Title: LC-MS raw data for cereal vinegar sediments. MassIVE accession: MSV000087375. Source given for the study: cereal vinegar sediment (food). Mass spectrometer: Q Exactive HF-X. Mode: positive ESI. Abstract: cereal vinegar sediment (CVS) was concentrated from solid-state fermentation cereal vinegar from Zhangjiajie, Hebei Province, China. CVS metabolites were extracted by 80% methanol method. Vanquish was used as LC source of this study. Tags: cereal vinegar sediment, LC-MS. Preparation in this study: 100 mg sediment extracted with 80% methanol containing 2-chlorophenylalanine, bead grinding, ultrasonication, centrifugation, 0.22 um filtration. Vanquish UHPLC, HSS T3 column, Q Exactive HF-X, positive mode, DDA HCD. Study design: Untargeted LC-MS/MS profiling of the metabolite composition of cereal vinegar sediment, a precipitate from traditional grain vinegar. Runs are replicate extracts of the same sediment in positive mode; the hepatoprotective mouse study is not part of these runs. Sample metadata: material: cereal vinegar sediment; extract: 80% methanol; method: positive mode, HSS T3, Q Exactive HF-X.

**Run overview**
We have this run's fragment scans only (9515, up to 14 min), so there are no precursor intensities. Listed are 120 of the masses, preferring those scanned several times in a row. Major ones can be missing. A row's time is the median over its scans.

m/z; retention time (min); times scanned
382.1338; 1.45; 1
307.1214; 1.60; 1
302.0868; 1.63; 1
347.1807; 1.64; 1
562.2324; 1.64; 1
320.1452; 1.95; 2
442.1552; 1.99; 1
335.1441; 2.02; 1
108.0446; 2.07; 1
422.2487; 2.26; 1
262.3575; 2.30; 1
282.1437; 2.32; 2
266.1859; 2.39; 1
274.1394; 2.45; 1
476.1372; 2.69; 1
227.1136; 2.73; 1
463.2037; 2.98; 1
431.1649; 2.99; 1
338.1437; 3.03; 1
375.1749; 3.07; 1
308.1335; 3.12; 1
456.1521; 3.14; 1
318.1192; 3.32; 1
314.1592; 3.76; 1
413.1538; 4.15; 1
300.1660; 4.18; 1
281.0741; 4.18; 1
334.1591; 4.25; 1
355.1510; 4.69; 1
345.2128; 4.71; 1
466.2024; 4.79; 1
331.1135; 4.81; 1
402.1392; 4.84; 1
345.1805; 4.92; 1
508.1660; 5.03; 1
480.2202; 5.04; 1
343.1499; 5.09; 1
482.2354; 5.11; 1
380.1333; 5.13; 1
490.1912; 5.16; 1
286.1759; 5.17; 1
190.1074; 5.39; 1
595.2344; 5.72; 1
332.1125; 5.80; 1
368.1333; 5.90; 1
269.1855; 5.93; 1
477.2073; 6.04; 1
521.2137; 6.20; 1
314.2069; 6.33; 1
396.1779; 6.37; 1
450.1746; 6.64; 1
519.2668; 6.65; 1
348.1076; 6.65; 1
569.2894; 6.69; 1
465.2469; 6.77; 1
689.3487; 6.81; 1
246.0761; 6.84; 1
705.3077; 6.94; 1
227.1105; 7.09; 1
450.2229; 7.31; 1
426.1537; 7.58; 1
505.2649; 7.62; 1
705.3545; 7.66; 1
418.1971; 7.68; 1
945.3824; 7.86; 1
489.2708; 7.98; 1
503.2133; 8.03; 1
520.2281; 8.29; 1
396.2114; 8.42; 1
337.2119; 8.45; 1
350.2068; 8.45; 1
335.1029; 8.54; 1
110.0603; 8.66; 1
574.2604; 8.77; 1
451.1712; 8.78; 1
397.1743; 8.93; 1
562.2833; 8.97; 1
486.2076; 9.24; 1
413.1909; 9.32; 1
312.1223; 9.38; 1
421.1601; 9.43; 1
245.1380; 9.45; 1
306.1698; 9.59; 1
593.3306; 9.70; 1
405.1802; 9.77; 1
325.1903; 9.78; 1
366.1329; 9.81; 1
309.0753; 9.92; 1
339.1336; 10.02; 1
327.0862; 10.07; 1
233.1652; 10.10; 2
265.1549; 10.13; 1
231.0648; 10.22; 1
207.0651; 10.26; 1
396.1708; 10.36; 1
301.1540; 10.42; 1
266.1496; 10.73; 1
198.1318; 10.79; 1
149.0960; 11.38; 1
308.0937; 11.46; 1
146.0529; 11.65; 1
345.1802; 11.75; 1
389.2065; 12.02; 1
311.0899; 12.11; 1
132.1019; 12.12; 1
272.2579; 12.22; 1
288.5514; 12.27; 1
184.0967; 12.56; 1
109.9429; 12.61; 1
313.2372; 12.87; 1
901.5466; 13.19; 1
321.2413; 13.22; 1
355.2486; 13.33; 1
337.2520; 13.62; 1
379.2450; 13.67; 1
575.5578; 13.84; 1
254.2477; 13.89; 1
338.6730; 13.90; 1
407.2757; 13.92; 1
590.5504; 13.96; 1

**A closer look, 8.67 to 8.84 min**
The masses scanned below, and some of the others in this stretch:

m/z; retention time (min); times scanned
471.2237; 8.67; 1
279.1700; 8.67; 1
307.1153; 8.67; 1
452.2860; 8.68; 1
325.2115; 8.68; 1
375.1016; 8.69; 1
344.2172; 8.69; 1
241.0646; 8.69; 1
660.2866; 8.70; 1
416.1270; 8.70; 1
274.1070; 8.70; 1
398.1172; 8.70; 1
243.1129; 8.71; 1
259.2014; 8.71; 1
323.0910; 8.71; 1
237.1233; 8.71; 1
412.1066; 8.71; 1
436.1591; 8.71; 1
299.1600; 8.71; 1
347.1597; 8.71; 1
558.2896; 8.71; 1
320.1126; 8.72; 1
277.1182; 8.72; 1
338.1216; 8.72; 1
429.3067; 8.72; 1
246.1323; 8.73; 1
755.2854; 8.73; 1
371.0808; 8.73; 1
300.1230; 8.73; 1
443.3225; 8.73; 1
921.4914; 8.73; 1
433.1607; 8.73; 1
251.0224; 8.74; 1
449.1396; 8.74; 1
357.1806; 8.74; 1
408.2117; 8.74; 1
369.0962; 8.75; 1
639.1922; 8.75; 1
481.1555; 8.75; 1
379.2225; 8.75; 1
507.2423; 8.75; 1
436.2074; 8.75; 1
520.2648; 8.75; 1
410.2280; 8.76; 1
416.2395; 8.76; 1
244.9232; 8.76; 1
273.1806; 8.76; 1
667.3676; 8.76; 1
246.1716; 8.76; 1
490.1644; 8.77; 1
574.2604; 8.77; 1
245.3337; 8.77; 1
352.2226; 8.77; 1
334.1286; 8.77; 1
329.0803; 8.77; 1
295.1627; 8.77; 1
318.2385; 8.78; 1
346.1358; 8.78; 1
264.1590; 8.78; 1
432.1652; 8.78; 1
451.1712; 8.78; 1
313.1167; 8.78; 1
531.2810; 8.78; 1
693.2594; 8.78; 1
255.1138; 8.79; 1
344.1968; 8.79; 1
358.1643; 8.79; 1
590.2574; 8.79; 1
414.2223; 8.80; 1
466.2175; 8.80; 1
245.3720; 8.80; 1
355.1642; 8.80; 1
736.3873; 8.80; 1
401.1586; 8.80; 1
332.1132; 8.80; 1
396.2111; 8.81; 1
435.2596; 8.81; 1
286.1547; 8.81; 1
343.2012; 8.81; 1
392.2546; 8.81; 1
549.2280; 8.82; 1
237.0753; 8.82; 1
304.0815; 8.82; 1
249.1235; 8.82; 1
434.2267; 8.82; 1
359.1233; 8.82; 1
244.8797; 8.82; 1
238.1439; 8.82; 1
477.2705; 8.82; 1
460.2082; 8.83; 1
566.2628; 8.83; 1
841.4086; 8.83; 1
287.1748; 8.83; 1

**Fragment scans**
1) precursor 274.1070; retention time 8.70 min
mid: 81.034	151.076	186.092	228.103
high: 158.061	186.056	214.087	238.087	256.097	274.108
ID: Composition C15H16NO4+; not identified further.
Fragment ions:
  274.108 precursor
  256.097 C15H14NO3+
  238.087 C15H12NO2+
  228.103 C14H14NO2+
  214.087 C13H12NO2+
  186.092 C12H12NO+
  186.056 C11H8NO2+
  158.061 C10H8NO+
  151.076 C9H11O2+
  81.034 C5H5O+

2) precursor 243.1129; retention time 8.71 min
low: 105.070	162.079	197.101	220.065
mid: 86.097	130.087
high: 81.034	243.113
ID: Composition C14H15N2O2+; not identified further.
Fragment ions:
  243.113 precursor
  81.034 C5H5O+

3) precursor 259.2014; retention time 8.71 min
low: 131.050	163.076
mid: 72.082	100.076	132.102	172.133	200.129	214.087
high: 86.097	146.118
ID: Ion C13H27N2O3+, likely [M+H]+ of C13H26N2O3; structure open. Class: Carboxylic acids and derivatives.
Fragment ions:
  200.129 C10H18NO3+
  172.133 C9H18NO2+
  146.118 C7H16NO2+
  132.102 C6H14NO2+
  131.050 C9H7O+
  100.076 C5H10NO+
  86.097 C5H12N+
  72.082 C4H10N+

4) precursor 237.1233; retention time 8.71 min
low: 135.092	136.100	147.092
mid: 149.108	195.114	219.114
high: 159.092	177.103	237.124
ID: Composition C12H17N2O3+; not identified further.
Fragment ions:
  237.124 precursor
  219.114 C12H15N2O2+
  195.114 C10H15N2O2+
  177.103 C10H13N2O+
  159.092 C10H11N2+
  149.108 C9H13N2+
  147.092 C9H11N2+

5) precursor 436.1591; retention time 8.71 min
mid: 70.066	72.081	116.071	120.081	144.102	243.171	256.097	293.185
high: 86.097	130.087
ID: Neutral losses: C6H12O6 to 256.097. Low-mass fragments fit 130.087 C6H12NO2+, 120.081 C8H10N+, 116.071 C5H10NO2+, 86.097 C5H12N+, 72.081 C4H10N+, 70.066 C4H8N+. Commonly read as 86.097 (leucine or isoleucine immonium), 70.066 (proline immonium), though other structures fit.

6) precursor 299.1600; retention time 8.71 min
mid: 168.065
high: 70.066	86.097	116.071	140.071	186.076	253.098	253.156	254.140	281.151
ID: Ion C14H23N2O5+, likely [M+H]+ of C14H22N2O5; structure open.
Fragment ions:
  281.151 C14H21N2O4+
  254.140 C13H20NO4+
  253.156 C13H21N2O3+
  186.076 C8H12NO4+
  168.065 C8H10NO3+
  140.071 C7H10NO2+
  116.071 C5H10NO2+
  86.097 C5H12N+
  70.066 C4H8N+

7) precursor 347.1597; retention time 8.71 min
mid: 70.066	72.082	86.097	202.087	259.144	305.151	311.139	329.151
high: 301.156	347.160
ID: Ion C18H23N2O5+, likely [M+H]+ of C18H22N2O5; structure open.
Fragment ions:
  347.160 precursor
  329.151 C18H21N2O4+
  311.139 C18H19N2O3+
  305.151 C16H21N2O4+
  301.156 C17H21N2O3+
  259.144 C15H19N2O2+
  202.087 C12H12NO2+
  86.097 C5H12N+
  72.082 C4H10N+
  70.066 C4H8N+

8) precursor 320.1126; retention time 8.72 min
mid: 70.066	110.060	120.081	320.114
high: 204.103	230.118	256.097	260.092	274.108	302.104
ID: Composition C16H18NO6+; not identified further.
Fragment ions:
  320.114 precursor
  302.104 C16H16NO5+
  274.108 C15H16NO4+
  260.092 C14H14NO4+
  256.097 C15H14NO3+
  230.118 C14H16NO2+
  204.103 C12H14NO2+
  120.081 C8H10N+
  110.060 C6H8NO+
  70.066 C4H8N+

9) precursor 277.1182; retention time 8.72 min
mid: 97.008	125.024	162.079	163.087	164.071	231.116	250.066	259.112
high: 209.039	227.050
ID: Ion C14H17N2O4+, likely [M+H]+ of C14H16N2O4; structure open.

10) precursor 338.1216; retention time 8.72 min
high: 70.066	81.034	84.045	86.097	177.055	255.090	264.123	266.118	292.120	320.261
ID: Neutral losses: C2H2O3 to 264.123. Low-mass fragments fit 86.097 C5H12N+, 84.045 C4H6NO+, 81.034 C5H5O+, 70.066 C4H8N+. Commonly read as 86.097 (leucine or isoleucine immonium), 84.045 (glutamate or glutamine fragment), 70.066 (proline immonium), though other structures fit.

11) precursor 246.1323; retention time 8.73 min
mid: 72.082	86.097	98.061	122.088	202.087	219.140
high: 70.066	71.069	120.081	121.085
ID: Low-mass fragments fit 120.081 C8H10N+, 98.061 C5H8NO+, 86.097 C5H12N+, 72.082 C4H10N+, 70.066 C4H8N+. Commonly read as 120.081 (phenylalanine immonium), 70.066 (proline immonium), though other structures fit.

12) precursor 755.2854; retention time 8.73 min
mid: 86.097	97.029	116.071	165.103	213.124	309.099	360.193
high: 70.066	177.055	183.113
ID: Low-mass fragments fit 165.103 C9H13N2O+, 116.071 C5H10NO2+, 97.029 C5H5O2+, 86.097 C5H12N+, 70.066 C4H8N+. Commonly read as 70.066 (proline immonium), though other structures fit.

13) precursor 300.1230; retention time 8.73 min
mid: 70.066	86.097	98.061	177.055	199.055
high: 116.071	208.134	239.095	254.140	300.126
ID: Best ion formula, uncertain: C17H18NO4+. This ion alone may not settle the call.
Fragment ions:
  300.126 precursor
  239.095 C15H13NO2+•
  177.055 C10H9O3+
  116.071 C5H10NO2+
  98.061 C5H8NO+
  86.097 C5H12N+
  70.066 C4H8N+

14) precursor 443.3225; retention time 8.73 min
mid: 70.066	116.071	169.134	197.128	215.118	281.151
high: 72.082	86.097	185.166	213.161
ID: Low-mass fragments fit 169.134 C9H17N2O+, 116.071 C5H10NO2+, 86.097 C5H12N+, 72.082 C4H10N+, 70.066 C4H8N+. Commonly read as 86.097 (leucine or isoleucine immonium), 70.066 (proline immonium), though other structures fit. Tentative formulas, best first: C22H43N4O5+ 0.18.

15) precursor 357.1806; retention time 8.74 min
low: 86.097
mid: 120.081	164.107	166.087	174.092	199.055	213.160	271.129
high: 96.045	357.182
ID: Composition C20H25N2O4+; not identified further. Class: Carboxylic acids and derivatives.
Fragment ions:
  357.182 precursor
  174.092 C11H12NO+
  166.087 C9H12NO2+
  164.107 C10H14NO+
  120.081 C8H10N+
  96.045 C5H6NO+
  86.097 C5H12N+

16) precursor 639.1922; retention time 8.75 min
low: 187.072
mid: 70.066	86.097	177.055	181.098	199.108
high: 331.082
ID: Low-mass fragments fit 86.097 C5H12N+, 70.066 C4H8N+.

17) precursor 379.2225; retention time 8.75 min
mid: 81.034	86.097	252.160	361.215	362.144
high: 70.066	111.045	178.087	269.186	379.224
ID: Composition C20H31N2O5+; not identified further.
Fragment ions:
  379.224 precursor
  361.215 C20H29N2O4+
  252.160 C14H22NO3+
  178.087 C10H12NO2+
  111.045 C6H7O2+
  86.097 C5H12N+
  81.034 C5H5O+
  70.066 C4H8N+

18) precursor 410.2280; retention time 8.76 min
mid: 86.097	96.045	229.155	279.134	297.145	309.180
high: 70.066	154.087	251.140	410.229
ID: Ion C20H32N3O6+, likely [M+H]+ of C20H31N3O6; structure open.
Fragment ions:
  410.229 precursor
  297.145 C14H21N2O5+
  279.134 C14H19N2O4+
  251.140 C13H19N2O3+
  229.155 C11H21N2O3+
  154.087 C8H12NO2+
  96.045 C5H6NO+
  86.097 C5H12N+
  70.066 C4H8N+

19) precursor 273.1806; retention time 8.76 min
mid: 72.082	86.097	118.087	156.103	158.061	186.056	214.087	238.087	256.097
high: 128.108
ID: Ion C13H25N2O4+, likely [M+H]+ of C13H24N2O4; structure open.
Fragment ions:
  156.103 C8H14NO2+
  128.108 C7H14NO+
  118.087 C5H12NO2+
  86.097 C5H12N+
  72.082 C4H10N+

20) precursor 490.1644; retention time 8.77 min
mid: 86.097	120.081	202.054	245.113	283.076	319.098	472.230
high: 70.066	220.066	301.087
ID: Low-mass fragments fit 120.081 C8H10N+, 86.097 C5H12N+, 70.066 C4H8N+. Commonly read as 120.081 (phenylalanine immonium), 86.097 (leucine or isoleucine immonium), 70.066 (proline immonium), though other structures fit. Tentative formulas, best first: C23H28N3O7S+ 0.12.

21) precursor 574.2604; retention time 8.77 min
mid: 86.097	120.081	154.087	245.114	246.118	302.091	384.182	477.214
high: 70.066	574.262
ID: Low-mass fragments fit 154.087 C8H12NO2+, 120.081 C8H10N+, 86.097 C5H12N+, 70.066 C4H8N+. Commonly read as 120.081 (phenylalanine immonium), 86.097 (leucine or isoleucine immonium), 70.066 (proline immonium), though other structures fit.

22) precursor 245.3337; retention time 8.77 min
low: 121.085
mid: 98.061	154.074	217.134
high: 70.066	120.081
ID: Not annotated.

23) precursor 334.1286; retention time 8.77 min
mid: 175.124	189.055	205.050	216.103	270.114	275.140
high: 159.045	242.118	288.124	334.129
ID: Ion C17H20NO6+, likely [M+H]+ of C17H19NO6; structure open.
Fragment ions:
  334.129 precursor
  288.124 C16H18NO4+
  270.114 C16H16NO3+
  242.118 C15H16NO2+
  216.103 C13H14NO2+
  205.050 C11H9O4+
  189.055 C11H9O3+
  159.045 C10H7O2+

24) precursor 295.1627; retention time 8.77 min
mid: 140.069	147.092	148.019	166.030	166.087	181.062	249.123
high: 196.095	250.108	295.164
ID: Ion C13H24N2NaO4+, likely [M+Na]+ of C13H24N2O4; structure open. This ion alone may not settle the call.
Fragment ions:
  295.164 precursor
  249.123 C11H18N2NaO3+
  196.095 C8H15NNaO3+
  166.087 C9H12NO2+
  147.092 C9H11N2+
  140.069 C5H11NNaO2+

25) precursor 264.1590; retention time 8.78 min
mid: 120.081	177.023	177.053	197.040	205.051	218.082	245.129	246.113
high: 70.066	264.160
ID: Composition C15H22NO3+; not identified further.
Fragment ions:
  264.160 precursor
  120.081 C8H10N+
  70.066 C4H8N+

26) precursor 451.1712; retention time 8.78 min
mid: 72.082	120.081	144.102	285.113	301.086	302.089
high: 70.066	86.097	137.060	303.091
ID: Low-mass fragments fit 144.102 C7H14NO2+, 120.081 C8H10N+, 86.097 C5H12N+, 72.082 C4H10N+. Commonly read as 120.081 (phenylalanine immonium), 86.097 (leucine or isoleucine immonium), though other structures fit.

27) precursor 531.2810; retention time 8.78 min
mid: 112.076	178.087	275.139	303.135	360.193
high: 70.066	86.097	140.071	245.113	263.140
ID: Ion C27H39N4O7+, likely [M+H]+ of C27H38N4O7; structure open.
Fragment ions:
  360.193 C19H26N3O4+
  303.135 C16H19N2O4+
  275.139 C15H19N2O3+
  263.140 C14H19N2O3+
  178.087 C10H12NO2+
  140.071 C7H10NO2+
  112.076 C6H10NO+
  86.097 C5H12N+
  70.066 C4H8N+

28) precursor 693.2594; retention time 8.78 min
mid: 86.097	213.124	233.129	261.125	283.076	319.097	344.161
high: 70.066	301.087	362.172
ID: Low-mass fragments fit 86.097 C5H12N+, 70.066 C4H8N+. Commonly read as 86.097 (leucine or isoleucine immonium), 70.066 (proline immonium), though other structures fit.

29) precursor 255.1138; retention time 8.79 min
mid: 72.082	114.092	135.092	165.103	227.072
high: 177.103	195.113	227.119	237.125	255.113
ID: Low-mass fragments fit 135.092 C8H11N2+, 114.092 C6H12NO+, 72.082 C4H10N+.

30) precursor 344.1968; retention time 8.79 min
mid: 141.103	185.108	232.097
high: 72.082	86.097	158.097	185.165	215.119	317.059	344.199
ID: Best ion formula, uncertain: C19H26N3O3+. This ion alone may not settle the call.
Fragment ions:
  344.199 precursor
  232.097 C13H14NO3+
  215.119 C13H15N2O+
  185.165 C10H21N2O+
  185.108 C12H13N2+
  158.097 C11H12N+
  141.103 C7H13N2O+
  86.097 C5H12N+
  72.082 C4H10N+

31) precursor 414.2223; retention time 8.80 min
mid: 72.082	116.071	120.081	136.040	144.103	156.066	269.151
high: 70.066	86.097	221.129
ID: Low-mass fragments fit 156.066 C7H10NO3+, 144.103 C7H14NO2+, 120.081 C8H10N+, 116.071 C5H10NO2+, 86.097 C5H12N+, 70.066 C4H8N+. Commonly read as 86.097 (leucine or isoleucine immonium), 70.066 (proline immonium), though other structures fit.

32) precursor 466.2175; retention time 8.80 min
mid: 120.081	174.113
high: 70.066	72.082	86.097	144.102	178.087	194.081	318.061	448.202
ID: Low-mass fragments fit 144.102 C7H14NO2+, 120.081 C8H10N+, 86.097 C5H12N+, 72.082 C4H10N+. Commonly read as 120.081 (phenylalanine immonium), 86.097 (leucine or isoleucine immonium), though other structures fit.

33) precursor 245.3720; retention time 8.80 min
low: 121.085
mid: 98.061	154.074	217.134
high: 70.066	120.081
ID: Unknown.

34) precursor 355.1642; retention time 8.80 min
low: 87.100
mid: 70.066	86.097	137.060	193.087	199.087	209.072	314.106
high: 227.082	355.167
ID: Best ion formula, uncertain: C20H23N2O4+. A better scan would help confirm this.
Fragment ions:
  355.167 precursor
  227.082 C13H11N2O2+
  209.072 C13H9N2O+
  199.087 C12H11N2O+
  193.087 C11H13O3+
  137.060 C8H9O2+
  86.097 C5H12N+
  70.066 C4H8N+

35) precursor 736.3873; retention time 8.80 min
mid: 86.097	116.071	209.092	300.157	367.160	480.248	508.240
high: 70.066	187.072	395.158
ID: Ion C34H54N7O11+, likely [M+H]+ of C34H53N7O11; structure open.
Fragment ions:
  480.248 C22H34N5O7+
  367.160 C11H23N6O8+
  300.157 C13H22N3O5+
  209.092 C10H13N2O3+
  187.072 C7H11N2O4+
  116.071 C5H10NO2+
  86.097 C5H12N+
  70.066 C4H8N+

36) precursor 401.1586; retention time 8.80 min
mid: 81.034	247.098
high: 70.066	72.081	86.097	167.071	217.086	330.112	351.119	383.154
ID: Low-mass fragments fit 86.097 C5H12N+, 81.034 C5H5O+, 72.081 C4H10N+, 70.066 C4H8N+. Commonly read as 86.097 (leucine or isoleucine immonium), 70.066 (proline immonium), though other structures fit.

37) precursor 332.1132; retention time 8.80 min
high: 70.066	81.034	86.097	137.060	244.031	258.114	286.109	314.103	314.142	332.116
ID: Ion C17H18NO6+, likely [M+H]+ of C17H17NO6; structure open.
Fragment ions:
  332.116 precursor
  314.103 C17H16NO5+
  286.109 C16H16NO4+
  258.114 C15H16NO3+
  137.060 C8H9O2+
  86.097 C5H12N+
  81.034 C5H5O+
  70.066 C4H8N+

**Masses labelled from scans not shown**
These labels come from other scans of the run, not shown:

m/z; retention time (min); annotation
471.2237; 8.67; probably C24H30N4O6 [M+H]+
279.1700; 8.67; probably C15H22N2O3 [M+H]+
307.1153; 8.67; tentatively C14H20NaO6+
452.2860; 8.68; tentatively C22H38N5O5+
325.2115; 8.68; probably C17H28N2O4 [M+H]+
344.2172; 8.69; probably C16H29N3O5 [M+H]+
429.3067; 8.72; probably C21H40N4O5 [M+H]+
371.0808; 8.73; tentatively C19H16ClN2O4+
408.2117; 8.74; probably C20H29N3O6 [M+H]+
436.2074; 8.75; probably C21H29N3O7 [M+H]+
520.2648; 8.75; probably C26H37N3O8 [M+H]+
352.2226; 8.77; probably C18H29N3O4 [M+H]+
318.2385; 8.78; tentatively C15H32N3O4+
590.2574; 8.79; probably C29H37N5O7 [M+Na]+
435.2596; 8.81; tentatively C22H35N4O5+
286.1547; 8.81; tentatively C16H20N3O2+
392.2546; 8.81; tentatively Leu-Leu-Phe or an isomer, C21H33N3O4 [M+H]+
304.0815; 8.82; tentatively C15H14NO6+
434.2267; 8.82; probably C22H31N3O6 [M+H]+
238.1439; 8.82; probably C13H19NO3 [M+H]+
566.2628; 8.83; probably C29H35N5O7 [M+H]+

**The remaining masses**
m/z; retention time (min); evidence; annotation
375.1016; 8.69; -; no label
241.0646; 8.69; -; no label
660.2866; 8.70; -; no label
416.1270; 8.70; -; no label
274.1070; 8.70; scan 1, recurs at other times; C15H16NO4+ (perhaps background, or a peak's tail)
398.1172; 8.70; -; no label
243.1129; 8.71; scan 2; C14H15N2O2+
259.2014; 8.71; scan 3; probably C13H26N2O3 [M+H]+
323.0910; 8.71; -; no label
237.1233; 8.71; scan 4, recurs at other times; C12H17N2O3+ (perhaps background, or a peak's tail)
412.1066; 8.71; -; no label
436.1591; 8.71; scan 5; no label
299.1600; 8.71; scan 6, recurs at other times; probably C14H22N2O5 [M+H]+ (perhaps background, or a peak's tail)
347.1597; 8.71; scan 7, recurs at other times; probably C18H22N2O5 [M+H]+ (perhaps background, or a peak's tail)
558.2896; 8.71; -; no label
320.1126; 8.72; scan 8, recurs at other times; C16H18NO6+ (perhaps background, or a peak's tail)
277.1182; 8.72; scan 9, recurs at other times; probably C14H16N2O4 [M+H]+ (perhaps background, or a peak's tail)
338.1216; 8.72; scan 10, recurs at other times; no label (perhaps background, or a peak's tail)
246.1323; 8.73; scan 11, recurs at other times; no label (perhaps background, or a peak's tail)
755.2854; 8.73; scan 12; no label
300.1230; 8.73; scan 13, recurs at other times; tentatively C17H18NO4+ (perhaps background, or a peak's tail)
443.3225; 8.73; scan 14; no label
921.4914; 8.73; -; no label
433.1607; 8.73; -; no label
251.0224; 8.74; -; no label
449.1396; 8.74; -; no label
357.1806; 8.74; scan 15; C20H25N2O4+
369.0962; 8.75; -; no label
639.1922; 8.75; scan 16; no label
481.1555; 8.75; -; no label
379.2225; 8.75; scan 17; C20H31N2O5+
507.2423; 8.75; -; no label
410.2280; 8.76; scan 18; probably C20H31N3O6 [M+H]+
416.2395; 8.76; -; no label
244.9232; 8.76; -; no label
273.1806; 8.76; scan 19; probably C13H24N2O4 [M+H]+
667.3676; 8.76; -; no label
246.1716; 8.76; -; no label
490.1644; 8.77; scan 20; no label
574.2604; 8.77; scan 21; no label
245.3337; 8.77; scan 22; no label
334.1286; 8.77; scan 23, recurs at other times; probably C17H19NO6 [M+H]+ (perhaps background, or a peak's tail)
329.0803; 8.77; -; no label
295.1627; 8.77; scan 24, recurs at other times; probably C13H24N2O4 [M+Na]+ (perhaps background, or a peak's tail)
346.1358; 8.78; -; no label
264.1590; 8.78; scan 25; C15H22NO3+
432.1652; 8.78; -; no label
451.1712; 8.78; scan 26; no label
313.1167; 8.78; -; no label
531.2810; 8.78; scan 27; probably C27H38N4O7 [M+H]+
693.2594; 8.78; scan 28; no label
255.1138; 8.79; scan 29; no label
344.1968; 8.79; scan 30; tentatively C19H26N3O3+
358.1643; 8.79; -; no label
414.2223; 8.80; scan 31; no label
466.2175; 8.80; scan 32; no label
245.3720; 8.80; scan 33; no label
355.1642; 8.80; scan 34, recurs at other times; tentatively C20H23N2O4+ (perhaps background, or a peak's tail)
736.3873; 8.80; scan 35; probably C34H53N7O11 [M+H]+
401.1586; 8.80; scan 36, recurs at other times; no label (perhaps background, or a peak's tail)
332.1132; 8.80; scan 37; probably C17H17NO6 [M+H]+
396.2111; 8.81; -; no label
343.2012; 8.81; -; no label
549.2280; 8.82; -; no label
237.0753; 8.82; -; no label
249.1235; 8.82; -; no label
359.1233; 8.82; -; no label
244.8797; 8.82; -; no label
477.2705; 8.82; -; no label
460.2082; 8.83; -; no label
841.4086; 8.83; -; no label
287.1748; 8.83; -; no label